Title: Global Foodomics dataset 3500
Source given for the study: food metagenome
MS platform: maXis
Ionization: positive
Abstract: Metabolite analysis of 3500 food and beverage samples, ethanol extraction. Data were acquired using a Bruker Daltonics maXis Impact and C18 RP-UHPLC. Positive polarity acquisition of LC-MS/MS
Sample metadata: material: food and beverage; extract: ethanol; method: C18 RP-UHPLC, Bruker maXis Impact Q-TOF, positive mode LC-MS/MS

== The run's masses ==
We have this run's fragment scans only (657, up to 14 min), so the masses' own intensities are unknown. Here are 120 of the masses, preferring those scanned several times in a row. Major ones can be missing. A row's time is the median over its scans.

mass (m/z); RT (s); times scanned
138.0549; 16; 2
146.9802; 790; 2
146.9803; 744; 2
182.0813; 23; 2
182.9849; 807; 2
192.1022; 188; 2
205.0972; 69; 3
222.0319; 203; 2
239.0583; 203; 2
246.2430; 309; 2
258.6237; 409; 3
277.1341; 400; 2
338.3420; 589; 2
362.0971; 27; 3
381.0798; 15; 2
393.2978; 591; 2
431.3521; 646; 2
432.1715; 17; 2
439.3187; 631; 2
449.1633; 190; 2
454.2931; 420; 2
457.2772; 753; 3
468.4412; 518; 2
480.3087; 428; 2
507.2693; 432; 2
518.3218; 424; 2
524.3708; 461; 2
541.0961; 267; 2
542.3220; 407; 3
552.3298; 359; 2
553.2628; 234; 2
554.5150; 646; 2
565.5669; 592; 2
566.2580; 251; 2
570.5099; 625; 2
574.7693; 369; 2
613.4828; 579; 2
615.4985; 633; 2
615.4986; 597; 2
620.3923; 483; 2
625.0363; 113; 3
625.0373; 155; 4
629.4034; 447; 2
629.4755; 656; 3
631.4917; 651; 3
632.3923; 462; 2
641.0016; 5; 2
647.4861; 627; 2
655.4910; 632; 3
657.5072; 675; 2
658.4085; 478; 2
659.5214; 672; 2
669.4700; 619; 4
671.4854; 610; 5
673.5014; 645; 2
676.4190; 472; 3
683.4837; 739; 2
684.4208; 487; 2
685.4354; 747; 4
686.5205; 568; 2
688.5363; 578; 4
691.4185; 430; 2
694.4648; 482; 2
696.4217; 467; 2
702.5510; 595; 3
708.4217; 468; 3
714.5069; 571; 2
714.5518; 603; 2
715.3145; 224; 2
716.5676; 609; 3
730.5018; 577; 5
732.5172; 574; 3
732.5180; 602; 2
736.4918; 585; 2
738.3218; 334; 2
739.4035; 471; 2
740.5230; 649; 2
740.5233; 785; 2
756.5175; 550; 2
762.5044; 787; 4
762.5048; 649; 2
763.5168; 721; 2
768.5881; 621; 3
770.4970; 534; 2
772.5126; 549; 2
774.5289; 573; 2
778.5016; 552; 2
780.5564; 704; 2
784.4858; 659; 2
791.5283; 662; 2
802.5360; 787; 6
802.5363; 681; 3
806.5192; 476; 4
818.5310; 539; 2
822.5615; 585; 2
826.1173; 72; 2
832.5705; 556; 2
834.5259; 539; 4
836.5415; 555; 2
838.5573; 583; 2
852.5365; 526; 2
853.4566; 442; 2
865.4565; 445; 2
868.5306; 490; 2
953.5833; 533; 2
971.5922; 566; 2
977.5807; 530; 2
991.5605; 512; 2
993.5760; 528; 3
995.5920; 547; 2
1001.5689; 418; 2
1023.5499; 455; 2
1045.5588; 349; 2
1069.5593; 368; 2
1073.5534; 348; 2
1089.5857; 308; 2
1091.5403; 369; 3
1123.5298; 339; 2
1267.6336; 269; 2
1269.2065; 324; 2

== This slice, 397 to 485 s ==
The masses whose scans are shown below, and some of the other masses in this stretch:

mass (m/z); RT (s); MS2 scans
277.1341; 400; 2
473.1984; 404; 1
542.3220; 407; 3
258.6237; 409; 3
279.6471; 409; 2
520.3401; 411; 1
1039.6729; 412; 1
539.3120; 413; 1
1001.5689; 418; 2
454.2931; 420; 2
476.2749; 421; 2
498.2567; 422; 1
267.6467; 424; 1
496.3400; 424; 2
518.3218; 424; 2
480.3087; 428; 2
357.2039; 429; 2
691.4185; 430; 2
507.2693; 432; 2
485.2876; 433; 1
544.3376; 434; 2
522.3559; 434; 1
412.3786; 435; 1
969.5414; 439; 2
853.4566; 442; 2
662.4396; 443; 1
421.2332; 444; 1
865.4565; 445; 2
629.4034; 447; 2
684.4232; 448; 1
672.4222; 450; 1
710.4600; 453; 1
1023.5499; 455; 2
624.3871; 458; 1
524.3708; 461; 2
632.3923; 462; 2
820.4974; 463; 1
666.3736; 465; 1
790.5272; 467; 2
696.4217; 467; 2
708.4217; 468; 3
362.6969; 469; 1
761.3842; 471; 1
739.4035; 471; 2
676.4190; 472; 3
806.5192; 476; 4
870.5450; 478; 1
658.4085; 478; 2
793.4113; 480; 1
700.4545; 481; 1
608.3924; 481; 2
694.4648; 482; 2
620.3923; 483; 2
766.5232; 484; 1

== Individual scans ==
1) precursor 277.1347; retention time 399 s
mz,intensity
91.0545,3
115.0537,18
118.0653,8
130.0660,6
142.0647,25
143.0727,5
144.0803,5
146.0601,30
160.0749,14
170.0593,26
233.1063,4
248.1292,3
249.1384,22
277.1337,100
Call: The ion is C18H17N2O+. Confidence 1.00.
Peaks:
  m/z 91.0545 C7H7+ (C11H10N2O lost)
  m/z 115.0537 C9H7+ (C9H10N2O lost)
  m/z 118.0653 C8H8N+ (C10H9NO lost)
  m/z 130.0660 C9H8N+ (C9H9NO lost)
  m/z 142.0647 C10H8N+ (C8H9NO lost)
  m/z 143.0727 C10H9N+•
  m/z 144.0803 C10H10N+ (C8H7NO lost)
  m/z 146.0601 C9H8NO+ (C9H9N lost)
  m/z 160.0749 C10H10NO+ (C8H7N lost)
  m/z 170.0593 C11H8NO+ (C7H9N lost)
  m/z 249.1384 C17H17N2+ (CO lost)
  m/z 277.1337 C18H17N2O+ precursor

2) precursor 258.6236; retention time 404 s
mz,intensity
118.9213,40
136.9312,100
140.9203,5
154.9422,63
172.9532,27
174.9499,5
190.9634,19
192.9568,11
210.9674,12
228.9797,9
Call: Likely inorganic or metal-containing ion. Confidence 0.80.

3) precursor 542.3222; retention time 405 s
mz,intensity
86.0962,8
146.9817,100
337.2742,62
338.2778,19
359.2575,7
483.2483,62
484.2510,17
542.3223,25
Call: Ion C26H50NNaO7P+, likely [M+Na]+ of C26H50NO7P; structure open. Confidence 1.00. Class: Glycerophospholipids.
Peaks:
  m/z 86.0962 C5H12N+
  m/z 146.9817 C2H5NaO4P+
  m/z 337.2742 C21H37O3+
  m/z 359.2575 C23H35O3+
  m/z 483.2483 C23H41NaO7P+ (C3H9N lost)
  m/z 542.3223 C26H50NNaO7P+ precursor

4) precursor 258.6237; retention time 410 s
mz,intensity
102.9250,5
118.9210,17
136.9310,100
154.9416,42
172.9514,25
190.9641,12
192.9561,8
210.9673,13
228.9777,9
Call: Likely inorganic or metal-containing ion. Confidence 0.80.

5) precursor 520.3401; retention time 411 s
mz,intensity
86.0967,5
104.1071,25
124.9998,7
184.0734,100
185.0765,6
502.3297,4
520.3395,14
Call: Elutes with scan 3, and together they fit one molecule, C26H50NO7P, as [M+Na]+ there and [M+H]+ here. LPC 18:2, C26H50NO7P, [M+H]+; lysophosphatidylcholine by its class-specific fragments.
Peaks:
  m/z 86.0967 C5H12N+
  m/z 104.1071 C5H14NO+
  m/z 124.9998 C2H6O4P+
  m/z 502.3297 C26H49NO6P+ (H2O lost)
  m/z 520.3395 C26H51NO7P+ precursor

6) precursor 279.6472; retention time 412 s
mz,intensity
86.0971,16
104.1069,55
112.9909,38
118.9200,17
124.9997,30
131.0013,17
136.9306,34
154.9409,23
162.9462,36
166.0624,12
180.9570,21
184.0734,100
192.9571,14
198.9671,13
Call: Likely inorganic or metal-containing ion. A better scan would help confirm this. Confidence 0.77.

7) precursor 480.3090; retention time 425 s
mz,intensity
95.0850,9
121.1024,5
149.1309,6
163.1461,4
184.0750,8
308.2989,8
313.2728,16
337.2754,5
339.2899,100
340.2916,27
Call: The ion is C23H47NO7P+. Confidence 1.00. Class: Glycerophospholipids.
Peaks:
  m/z 95.0850 C7H11+
  m/z 313.2728 C19H37O3+ (C4H10NO4P lost)
  m/z 339.2899 C21H39O3+ (C2H8NO4P lost)

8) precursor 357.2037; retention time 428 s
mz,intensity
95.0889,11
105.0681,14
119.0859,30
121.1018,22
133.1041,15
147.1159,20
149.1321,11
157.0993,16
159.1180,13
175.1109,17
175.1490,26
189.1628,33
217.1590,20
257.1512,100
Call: Ion C20H30NaO4+, likely [M+Na]+ of C20H30O4; structure open. Confidence 0.89.
Ranked candidates for C20H30O4 [M+Na]+:
  Crispanone, CC=C(C)C(=O)OC1C=C(C)CCC2(O)C(C(C)C)CC(=O)C12C: 0.18
  Lapidine, CC=C(C)C(=O)OC1CC(C)=CC(=O)C2(C)CCC(O)(C(C)C)C12: 0.09
  none of these: 0.73
Peaks:
  m/z 119.0859 C9H11+
  m/z 121.1018 C9H13+
  m/z 147.1159 C11H15+
  m/z 149.1321 C11H17+
  m/z 175.1109 C12H15O+ (C8H15NaO3 lost)
  m/z 175.1490 C13H19+ (C7H11NaO4 lost)
  m/z 217.1590 C15H21O+ (C5H9NaO3 lost)
  m/z 257.1512 C15H22NaO2+ (C5H8O2 lost)

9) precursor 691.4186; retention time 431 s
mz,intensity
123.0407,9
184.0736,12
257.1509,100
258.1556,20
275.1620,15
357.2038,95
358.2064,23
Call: Elutes with scan 8, and together they fit one molecule, C20H30O4, as [M+Na]+ there and [2M+Na]+ here. So this ion is probably C40H60NaO8+.
Peaks:
  m/z 123.0407 C5H8NaO2+
  m/z 257.1509 C15H22NaO2+
  m/z 275.1620 C15H24NaO3+
  m/z 357.2038 C20H30NaO4+

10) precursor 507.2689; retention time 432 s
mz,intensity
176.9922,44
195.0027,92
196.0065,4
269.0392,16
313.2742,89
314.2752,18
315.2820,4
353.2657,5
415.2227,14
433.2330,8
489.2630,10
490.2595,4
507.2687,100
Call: Lipid LPG 16:0 (C22H45O9P, [M+Na]+); chains and positions are not fixed. Confidence 0.92.
Peaks:
  m/z 176.9922 C3H7NaO5P+
  m/z 195.0027 C3H9NaO6P+
  m/z 313.2742 C19H37O3+ (C3H8NaO6P lost)
  m/z 353.2657 C19H38NaO4+ (C3H7O5P lost)
  m/z 415.2227 C19H37NaO6P+ (C3H8O3 lost)
  m/z 433.2330 C19H39NaO7P+ (C3H6O2 lost)
  m/z 507.2687 C22H45NaO9P+ precursor

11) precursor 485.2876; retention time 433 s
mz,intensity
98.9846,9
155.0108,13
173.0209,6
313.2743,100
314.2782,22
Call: Elutes with scan 10, and the two masses fit one molecule, C22H45O9P, as [M+Na]+ there and [M+H]+ here. Lipid LPG 16:0 (C22H45O9P, [M+H]+), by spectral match. Belongs to lysophosphatidylglycerol.
Peaks:
  m/z 155.0108 C3H8O5P+
  m/z 173.0209 C3H10O6P+
  m/z 313.2743 C19H37O3+ (C3H9O6P lost)

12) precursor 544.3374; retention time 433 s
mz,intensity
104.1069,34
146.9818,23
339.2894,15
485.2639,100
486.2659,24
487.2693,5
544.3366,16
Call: Tentative: LPC 18:1 (C26H52NO7P, [M+Na]+). Belongs to lysophosphatidylcholine.
Peaks:
  m/z 104.1069 C5H14NO+
  m/z 146.9818 C2H5NaO4P+
  m/z 339.2894 C21H39O3+
  m/z 485.2639 C23H43NaO7P+ (C3H9N lost)
  m/z 544.3366 C26H52NNaO7P+ precursor

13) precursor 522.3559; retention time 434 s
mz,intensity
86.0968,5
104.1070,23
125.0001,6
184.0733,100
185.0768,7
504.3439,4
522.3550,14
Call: Appears at about the same time as scan 12, and the two masses fit one molecule, C26H52NO7P, as [M+Na]+ there and [M+H]+ here. Fragments are those of a lysophosphatidylcholine. Mass fits LPC 18:1, C26H52NO7P, as [M+H]+. Double-bond position and branching are not determined.
Peaks:
  m/z 86.0968 C5H12N+
  m/z 104.1070 C5H14NO+
  m/z 125.0001 C2H6O4P+
  m/z 504.3439 C26H51NO6P+ (H2O lost)
  m/z 522.3550 C26H53NO7P+ precursor

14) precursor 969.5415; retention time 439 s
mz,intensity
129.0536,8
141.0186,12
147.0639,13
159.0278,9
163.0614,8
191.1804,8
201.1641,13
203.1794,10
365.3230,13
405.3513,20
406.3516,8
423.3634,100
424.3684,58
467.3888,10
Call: Ion C50H81O18+, likely [M+H]+ of C50H80O18; structure open. Confidence 0.75.
Peaks:
  m/z 129.0536 C6H9O3+
  m/z 141.0186 C6H5O4+
  m/z 191.1804 C14H23+
  m/z 201.1641 C15H21+
  m/z 203.1794 C15H23+
  m/z 405.3513 C30H45+
  m/z 423.3634 C30H47O+
  m/z 467.3888 C32H51O2+

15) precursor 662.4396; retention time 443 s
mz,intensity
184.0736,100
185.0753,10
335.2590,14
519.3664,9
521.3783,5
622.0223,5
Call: Ion C34H65NO9P+, likely [M+H-H2O]+ of C34H66NO10P; structure open. Confidence 0.84. Class: Glycerophospholipids.
Peaks:
  m/z 335.2590 C21H35O3+
  m/z 519.3664 C31H51O6+

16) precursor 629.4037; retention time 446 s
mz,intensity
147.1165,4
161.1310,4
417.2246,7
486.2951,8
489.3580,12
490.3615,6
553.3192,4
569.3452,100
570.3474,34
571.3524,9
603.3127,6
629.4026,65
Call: Tentative composition C35H58NaO8+. Confidence 0.52.
Peaks:
  m/z 147.1165 C11H15+
  m/z 417.2246 C22H34NaO6+
  m/z 489.3580 C30H49O5+ (C5H9NaO3 lost)
  m/z 569.3452 C32H50NaO7+ (C3H8O lost)
  m/z 629.4026 C35H58NaO8+ precursor

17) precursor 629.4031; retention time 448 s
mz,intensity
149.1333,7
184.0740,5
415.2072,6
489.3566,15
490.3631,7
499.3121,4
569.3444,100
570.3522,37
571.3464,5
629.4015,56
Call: Tentative composition C35H58NaO8+. Confidence 0.52.
Peaks:
  m/z 149.1333 C11H17+
  m/z 569.3444 C32H50NaO7+ (C3H8O lost)
  m/z 570.3522 C32H51NaO7+•
  m/z 629.4015 C35H58NaO8+ precursor

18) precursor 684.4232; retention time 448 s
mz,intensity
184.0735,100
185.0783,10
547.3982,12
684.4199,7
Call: Tentative composition C34H64NNaO9P+. Another ion of the same compound would help confirm this. Confidence 0.62.

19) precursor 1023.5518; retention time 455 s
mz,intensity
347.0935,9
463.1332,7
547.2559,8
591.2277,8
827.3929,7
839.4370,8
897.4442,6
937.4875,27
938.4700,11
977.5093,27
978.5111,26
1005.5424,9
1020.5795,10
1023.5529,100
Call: Neutral losses: H2O to 1005.5424, C2H6O to 977.5093.

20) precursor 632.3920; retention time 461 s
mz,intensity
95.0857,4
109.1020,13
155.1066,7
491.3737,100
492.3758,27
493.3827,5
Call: The ion is C32H59NO9P+. Confidence 0.97. Class: Glycerophospholipids.
Peaks:
  m/z 95.0857 C7H11+
  m/z 109.1020 C8H13+
  m/z 155.1066 C9H15O2+
  m/z 491.3737 C30H51O5+ (C2H8NO4P lost)

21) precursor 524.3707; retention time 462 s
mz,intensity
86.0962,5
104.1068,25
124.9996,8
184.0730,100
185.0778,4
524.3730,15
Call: Level 3: LPC 18:0 | C26H54NO7P | [M+H]+.
Peaks:
  m/z 86.0962 C5H12N+
  m/z 104.1068 C5H14NO+
  m/z 124.9996 C2H6O4P+
  m/z 524.3730 C26H55NO7P+ precursor

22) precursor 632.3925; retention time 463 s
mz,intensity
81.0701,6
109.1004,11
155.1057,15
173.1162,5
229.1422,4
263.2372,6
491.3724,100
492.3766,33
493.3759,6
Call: The ion is C32H59NO9P+. Confidence 0.97. Class: Glycerophospholipids.
Peaks:
  m/z 81.0701 C6H9+
  m/z 109.1004 C8H13+
  m/z 155.1057 C9H15O2+
  m/z 263.2372 C18H31O+
  m/z 491.3724 C30H51O5+ (C2H8NO4P lost)

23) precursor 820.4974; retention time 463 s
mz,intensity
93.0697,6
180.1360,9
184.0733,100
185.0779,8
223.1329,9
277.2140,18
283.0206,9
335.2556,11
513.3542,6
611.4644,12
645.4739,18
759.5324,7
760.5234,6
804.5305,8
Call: Tentative composition C41H75NO13P+. Confidence 0.73. Class: Glycerophospholipids.
Peaks:
  m/z 93.0697 C7H9+
  m/z 223.1329 C13H19O3+
  m/z 283.0206 C8H12O9P+
  m/z 513.3542 C25H54O8P+
  m/z 611.4644 C32H68O8P+
  m/z 645.4739 C39H65O7+

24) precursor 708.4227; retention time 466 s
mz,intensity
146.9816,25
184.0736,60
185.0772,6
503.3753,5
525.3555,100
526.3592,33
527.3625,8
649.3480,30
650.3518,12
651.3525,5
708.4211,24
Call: Tentative composition C36H64NNaO9P+. Confidence 0.65.
Ranked candidates for C36H64NO9P [M+Na]+:
  CCCCCCCCCCCCCCCC(=O)OCC(COP(=O)([O-])OCC[N+](C)(C)C)OC(=O)CCCCCOc1ccccc1 (in silico): 0.13
  none of these: 0.87
Peaks:
  m/z 146.9816 C2H5NaO4P+
  m/z 649.3480 C33H55NaO9P+ (C3H9N lost)
  m/z 708.4211 C36H64NNaO9P+ precursor

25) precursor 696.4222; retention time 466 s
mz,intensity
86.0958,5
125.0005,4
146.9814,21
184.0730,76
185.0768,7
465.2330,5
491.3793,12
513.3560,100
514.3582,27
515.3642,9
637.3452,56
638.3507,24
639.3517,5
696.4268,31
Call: Ion C35H64NNaO9P+, likely [M+Na]+ of C35H64NO9P; structure open. Confidence 0.75.
Ranked candidates for C35H64NO9P [M+Na]+:
  CCCCCCCCCCCCCCCC(=O)OCC(COP(=O)([O-])OCC[N+](C)(C)C)OC(=O)CCCCCCc1ccco1 (in silico): 0.06
  none of these: 0.94
Peaks:
  m/z 86.0958 C5H12N+
  m/z 146.9814 C2H5NaO4P+
  m/z 696.4268 C35H64NNaO9P+ precursor

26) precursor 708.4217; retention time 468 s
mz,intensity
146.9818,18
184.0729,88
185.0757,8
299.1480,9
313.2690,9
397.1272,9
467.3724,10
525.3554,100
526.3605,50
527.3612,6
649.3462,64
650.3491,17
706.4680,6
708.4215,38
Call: Tentative composition C36H64NNaO9P+. Confidence 0.65.
Ranked candidates for C36H64NO9P [M+Na]+:
  CCCCCCCCCCCCCCCC(=O)OCC(COP(=O)([O-])OCC[N+](C)(C)C)OC(=O)CCCCCOc1ccccc1 (in silico): 0.13
  none of these: 0.87
Peaks:
  m/z 146.9818 C2H5NaO4P+
  m/z 299.1480 C15H23O6+
  m/z 649.3462 C33H55NaO9P+ (C3H9N lost)
  m/z 708.4215 C36H64NNaO9P+ precursor

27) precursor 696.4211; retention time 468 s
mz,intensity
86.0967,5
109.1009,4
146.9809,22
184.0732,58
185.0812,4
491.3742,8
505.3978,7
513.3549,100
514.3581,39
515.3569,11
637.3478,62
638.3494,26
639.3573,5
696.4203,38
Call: Ion C35H64NNaO9P+, likely [M+Na]+ of C35H64NO9P; structure open. Confidence 0.75.
Ranked candidates for C35H64NO9P [M+Na]+:
  CCCCCCCCCCCCCCCC(=O)OCC(COP(=O)([O-])OCC[N+](C)(C)C)OC(=O)CCCCCCc1ccco1 (in silico): 0.06
  none of these: 0.94
Peaks:
  m/z 86.0967 C5H12N+
  m/z 109.1009 C8H13+
  m/z 146.9809 C2H5NaO4P+
  m/z 185.0812 C9H13O4+
  m/z 491.3742 C30H51O5+
  m/z 637.3478 C32H55NaO9P+ (C3H9N lost)
  m/z 696.4203 C35H64NNaO9P+ precursor

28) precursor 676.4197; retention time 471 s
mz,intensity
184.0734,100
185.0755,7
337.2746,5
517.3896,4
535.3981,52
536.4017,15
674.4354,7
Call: The ion is C34H63NO10P+. Confidence 0.96. Class: Glycerophospholipids.
Peaks:
  m/z 337.2746 C21H37O3+
  m/z 517.3896 C32H53O5+
  m/z 535.3981 C32H55O6+ (C2H8NO4P lost)

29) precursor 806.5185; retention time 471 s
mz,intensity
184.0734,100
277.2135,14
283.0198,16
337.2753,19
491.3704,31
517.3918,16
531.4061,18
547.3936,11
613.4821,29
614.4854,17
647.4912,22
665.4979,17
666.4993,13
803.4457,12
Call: Tentative composition C41H77NO12P+. Confidence 0.55.
Peaks:
  m/z 531.4061 C33H55O5+
  m/z 665.4979 C39H69O8+ (C2H8NO4P lost)
  m/z 666.4993 C39H71O6P+•

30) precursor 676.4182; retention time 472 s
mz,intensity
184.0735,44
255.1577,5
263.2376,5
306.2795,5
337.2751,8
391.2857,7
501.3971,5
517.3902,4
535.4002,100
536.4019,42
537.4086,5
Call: The ion is C34H63NO10P+. Confidence 0.96. Class: Glycerophospholipids.
Peaks:
  m/z 263.2376 C18H31O+
  m/z 306.2795 C20H36NO+
  m/z 391.2857 C24H39O4+
  m/z 517.3902 C32H53O5+
  m/z 535.4002 C32H55O6+ (C2H8NO4P lost)
  m/z 537.4086 C32H58O4P+ (C2H5NO6 lost)

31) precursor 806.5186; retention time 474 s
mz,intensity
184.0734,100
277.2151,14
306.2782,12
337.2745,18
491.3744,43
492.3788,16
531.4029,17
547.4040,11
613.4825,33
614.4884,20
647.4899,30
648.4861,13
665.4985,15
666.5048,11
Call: Tentative composition C41H77NO12P+. Confidence 0.55.
Peaks:
  m/z 306.2782 C20H36NO+
  m/z 337.2745 C21H37O3+
  m/z 491.3744 C30H51O5+
  m/z 531.4029 C33H55O5+
  m/z 614.4884 C39H66O5+•
  m/z 647.4899 C39H67O7+
  m/z 648.4861 C39H69O5P+•
  m/z 665.4985 C39H69O8+ (C2H8NO4P lost)
  m/z 666.5048 C35H73NO8P+ (C6H4O4 lost)

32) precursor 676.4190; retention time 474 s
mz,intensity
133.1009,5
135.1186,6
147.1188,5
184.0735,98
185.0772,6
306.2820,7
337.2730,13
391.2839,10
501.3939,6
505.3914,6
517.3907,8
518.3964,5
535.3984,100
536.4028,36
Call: The ion is C34H63NO10P+. Confidence 0.96. Class: Glycerophospholipids.
Peaks:
  m/z 133.1009 C10H13+
  m/z 337.2730 C21H37O3+
  m/z 391.2839 C24H39O4+
  m/z 501.3939 C32H53O4+
  m/z 517.3907 C32H53O5+
  m/z 518.3964 C28H57NO5P+ (C6H6O5 lost)
  m/z 535.3984 C32H55O6+ (C2H8NO4P lost)

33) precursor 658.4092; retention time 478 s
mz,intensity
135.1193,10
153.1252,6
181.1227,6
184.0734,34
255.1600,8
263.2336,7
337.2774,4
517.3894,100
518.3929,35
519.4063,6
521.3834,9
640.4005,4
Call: Tentative composition C34H61NO9P+. Confidence 0.89. Class: Glycerophospholipids.
Peaks:
  m/z 181.1227 C11H17O2+
  m/z 255.1600 C14H23O4+
  m/z 517.3894 C32H53O5+ (C2H8NO4P lost)
  m/z 519.4063 C32H55O5+ (C2H6NO4P lost)
  m/z 521.3834 C31H53O6+ (C3H8NO3P lost)

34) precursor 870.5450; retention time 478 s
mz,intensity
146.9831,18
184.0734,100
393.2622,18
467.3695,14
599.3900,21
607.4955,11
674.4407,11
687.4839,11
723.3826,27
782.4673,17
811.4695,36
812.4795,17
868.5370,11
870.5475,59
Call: Neutral losses: C3H9N to 811.4695.

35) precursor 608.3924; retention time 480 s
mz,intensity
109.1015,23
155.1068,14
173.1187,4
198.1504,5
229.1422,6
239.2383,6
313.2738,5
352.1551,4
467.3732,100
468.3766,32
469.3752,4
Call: The ion is C30H59NO9P+. Confidence 1.00. Class: Glycerophospholipids.
Peaks:
  m/z 109.1015 C8H13+
  m/z 155.1068 C9H15O2+
  m/z 313.2738 C19H37O3+
  m/z 467.3732 C28H51O5+ (C2H8NO4P lost)

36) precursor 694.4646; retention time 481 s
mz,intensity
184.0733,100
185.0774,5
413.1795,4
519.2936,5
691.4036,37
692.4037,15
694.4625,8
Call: The ion is C35H69NO10P+. Confidence 0.99. Class: Glycerophospholipids.

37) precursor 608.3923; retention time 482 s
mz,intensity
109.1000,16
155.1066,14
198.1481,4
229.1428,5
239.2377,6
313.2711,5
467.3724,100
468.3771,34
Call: The ion is C30H59NO9P+. Confidence 1.00. Class: Glycerophospholipids.
Peaks:
  m/z 155.1066 C9H15O2+
  m/z 198.1481 C11H20NO2+
  m/z 229.1428 C12H21O4+
  m/z 239.2377 C16H31O+
  m/z 467.3724 C28H51O5+ (C2H8NO4P lost)

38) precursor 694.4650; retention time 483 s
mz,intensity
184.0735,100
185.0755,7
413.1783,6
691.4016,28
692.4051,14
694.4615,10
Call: The ion is C35H69NO10P+. Confidence 0.99. Class: Glycerophospholipids.

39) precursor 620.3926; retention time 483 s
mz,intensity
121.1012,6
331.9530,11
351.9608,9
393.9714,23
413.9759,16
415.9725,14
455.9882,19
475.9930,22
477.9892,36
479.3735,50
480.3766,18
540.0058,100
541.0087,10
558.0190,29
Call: Neutral losses: C2H8NO4P to 479.3735. Small ions: 121.1012 C9H13+.

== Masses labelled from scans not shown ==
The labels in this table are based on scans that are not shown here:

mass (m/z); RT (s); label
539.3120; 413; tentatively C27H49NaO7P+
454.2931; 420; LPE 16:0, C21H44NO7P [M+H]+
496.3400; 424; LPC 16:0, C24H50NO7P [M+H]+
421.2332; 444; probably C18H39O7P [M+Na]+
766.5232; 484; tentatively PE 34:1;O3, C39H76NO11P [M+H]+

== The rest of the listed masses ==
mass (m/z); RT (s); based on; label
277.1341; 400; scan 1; C18H17N2O+
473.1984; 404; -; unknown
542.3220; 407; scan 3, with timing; probably [M+Na]+ of the molecule that gives 520.3401 (LPC 18:2)
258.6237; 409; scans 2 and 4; probably an inorganic or metal-containing ion
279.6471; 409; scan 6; probably an inorganic or metal-containing ion
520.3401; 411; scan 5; LPC 18:2, C26H50NO7P [M+H]+
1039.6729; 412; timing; probably [2M+H]+ of the molecule that gives 520.3401 (LPC 18:2)
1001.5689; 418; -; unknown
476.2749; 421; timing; probably [M+Na]+ of the molecule that gives 454.2931 (LPE 16:0)
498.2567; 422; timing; probably [M+2Na-H]+ of the molecule that gives 454.2931 (LPE 16:0)
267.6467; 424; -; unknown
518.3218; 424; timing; probably [M+Na]+ of the molecule that gives 496.3400 (LPC 16:0)
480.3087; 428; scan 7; C23H47NO7P+
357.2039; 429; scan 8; probably C20H30O4 [M+Na]+
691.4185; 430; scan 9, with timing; probably [2M+Na]+ of the molecule that gives 357.2039 (C20H30O4)
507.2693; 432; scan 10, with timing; probably [M+Na]+ of the molecule that gives 485.2876 (putatively LPG 16:0)
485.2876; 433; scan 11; putatively LPG 16:0, C22H45O9P [M+H]+
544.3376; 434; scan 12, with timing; probably [M+Na]+ of the molecule that gives 522.3559 (LPC 18:1)
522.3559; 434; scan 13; LPC 18:1, C26H52NO7P [M+H]+
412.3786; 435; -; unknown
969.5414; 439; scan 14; probably C50H80O18 [M+H]+
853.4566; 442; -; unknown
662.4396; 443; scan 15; probably C34H66NO10P [M+H-H2O]+
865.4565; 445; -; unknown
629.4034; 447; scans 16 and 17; tentatively C35H58NaO8+
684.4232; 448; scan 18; tentatively C34H64NNaO9P+
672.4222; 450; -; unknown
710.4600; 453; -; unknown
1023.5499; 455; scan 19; unknown
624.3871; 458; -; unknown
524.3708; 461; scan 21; LPC 18:0, C26H54NO7P [M+H]+
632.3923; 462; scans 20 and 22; C32H59NO9P+
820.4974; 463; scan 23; tentatively C41H75NO13P+
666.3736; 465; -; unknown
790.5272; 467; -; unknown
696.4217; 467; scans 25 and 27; probably C35H64NO9P [M+Na]+
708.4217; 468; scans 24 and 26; tentatively C36H64NNaO9P+
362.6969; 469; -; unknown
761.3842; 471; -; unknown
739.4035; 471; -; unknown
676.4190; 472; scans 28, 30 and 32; C34H63NO10P+
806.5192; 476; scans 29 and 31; tentatively C41H77NO12P+
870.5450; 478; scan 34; unknown
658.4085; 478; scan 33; tentatively C34H61NO9P+
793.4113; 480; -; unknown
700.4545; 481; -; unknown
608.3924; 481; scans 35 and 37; C30H59NO9P+
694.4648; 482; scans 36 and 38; C35H69NO10P+
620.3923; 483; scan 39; unknown

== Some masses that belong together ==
- At 411 s, 3 masses probably come from one molecule, LPC 18:2 (C26H50NO7P): 520.3401 [M+H]+, 542.3220 [M+Na]+ and 1039.6729 [2M+H]+.
- At 420 s, 3 masses probably come from one molecule, LPE 16:0 (C21H44NO7P): 454.2931 [M+H]+, 476.2749 [M+Na]+ and 498.2567 [M+2Na-H]+.
- At 424 s, 2 masses probably come from one molecule, LPC 16:0 (C24H50NO7P): 496.3400 [M+H]+ and 518.3218 [M+Na]+.
- At 429 s, 2 masses probably come from one molecule, C20H30O4: 357.2039 [M+Na]+ and 691.4185 [2M+Na]+.
- At 433 s, 2 masses probably come from one molecule, putatively LPG 16:0 (C22H45O9P): 485.2876 [M+H]+ and 507.2693 [M+Na]+.
- At 434 s, 2 masses probably come from one molecule, LPC 18:1 (C26H52NO7P): 522.3559 [M+H]+ and 544.3376 [M+Na]+.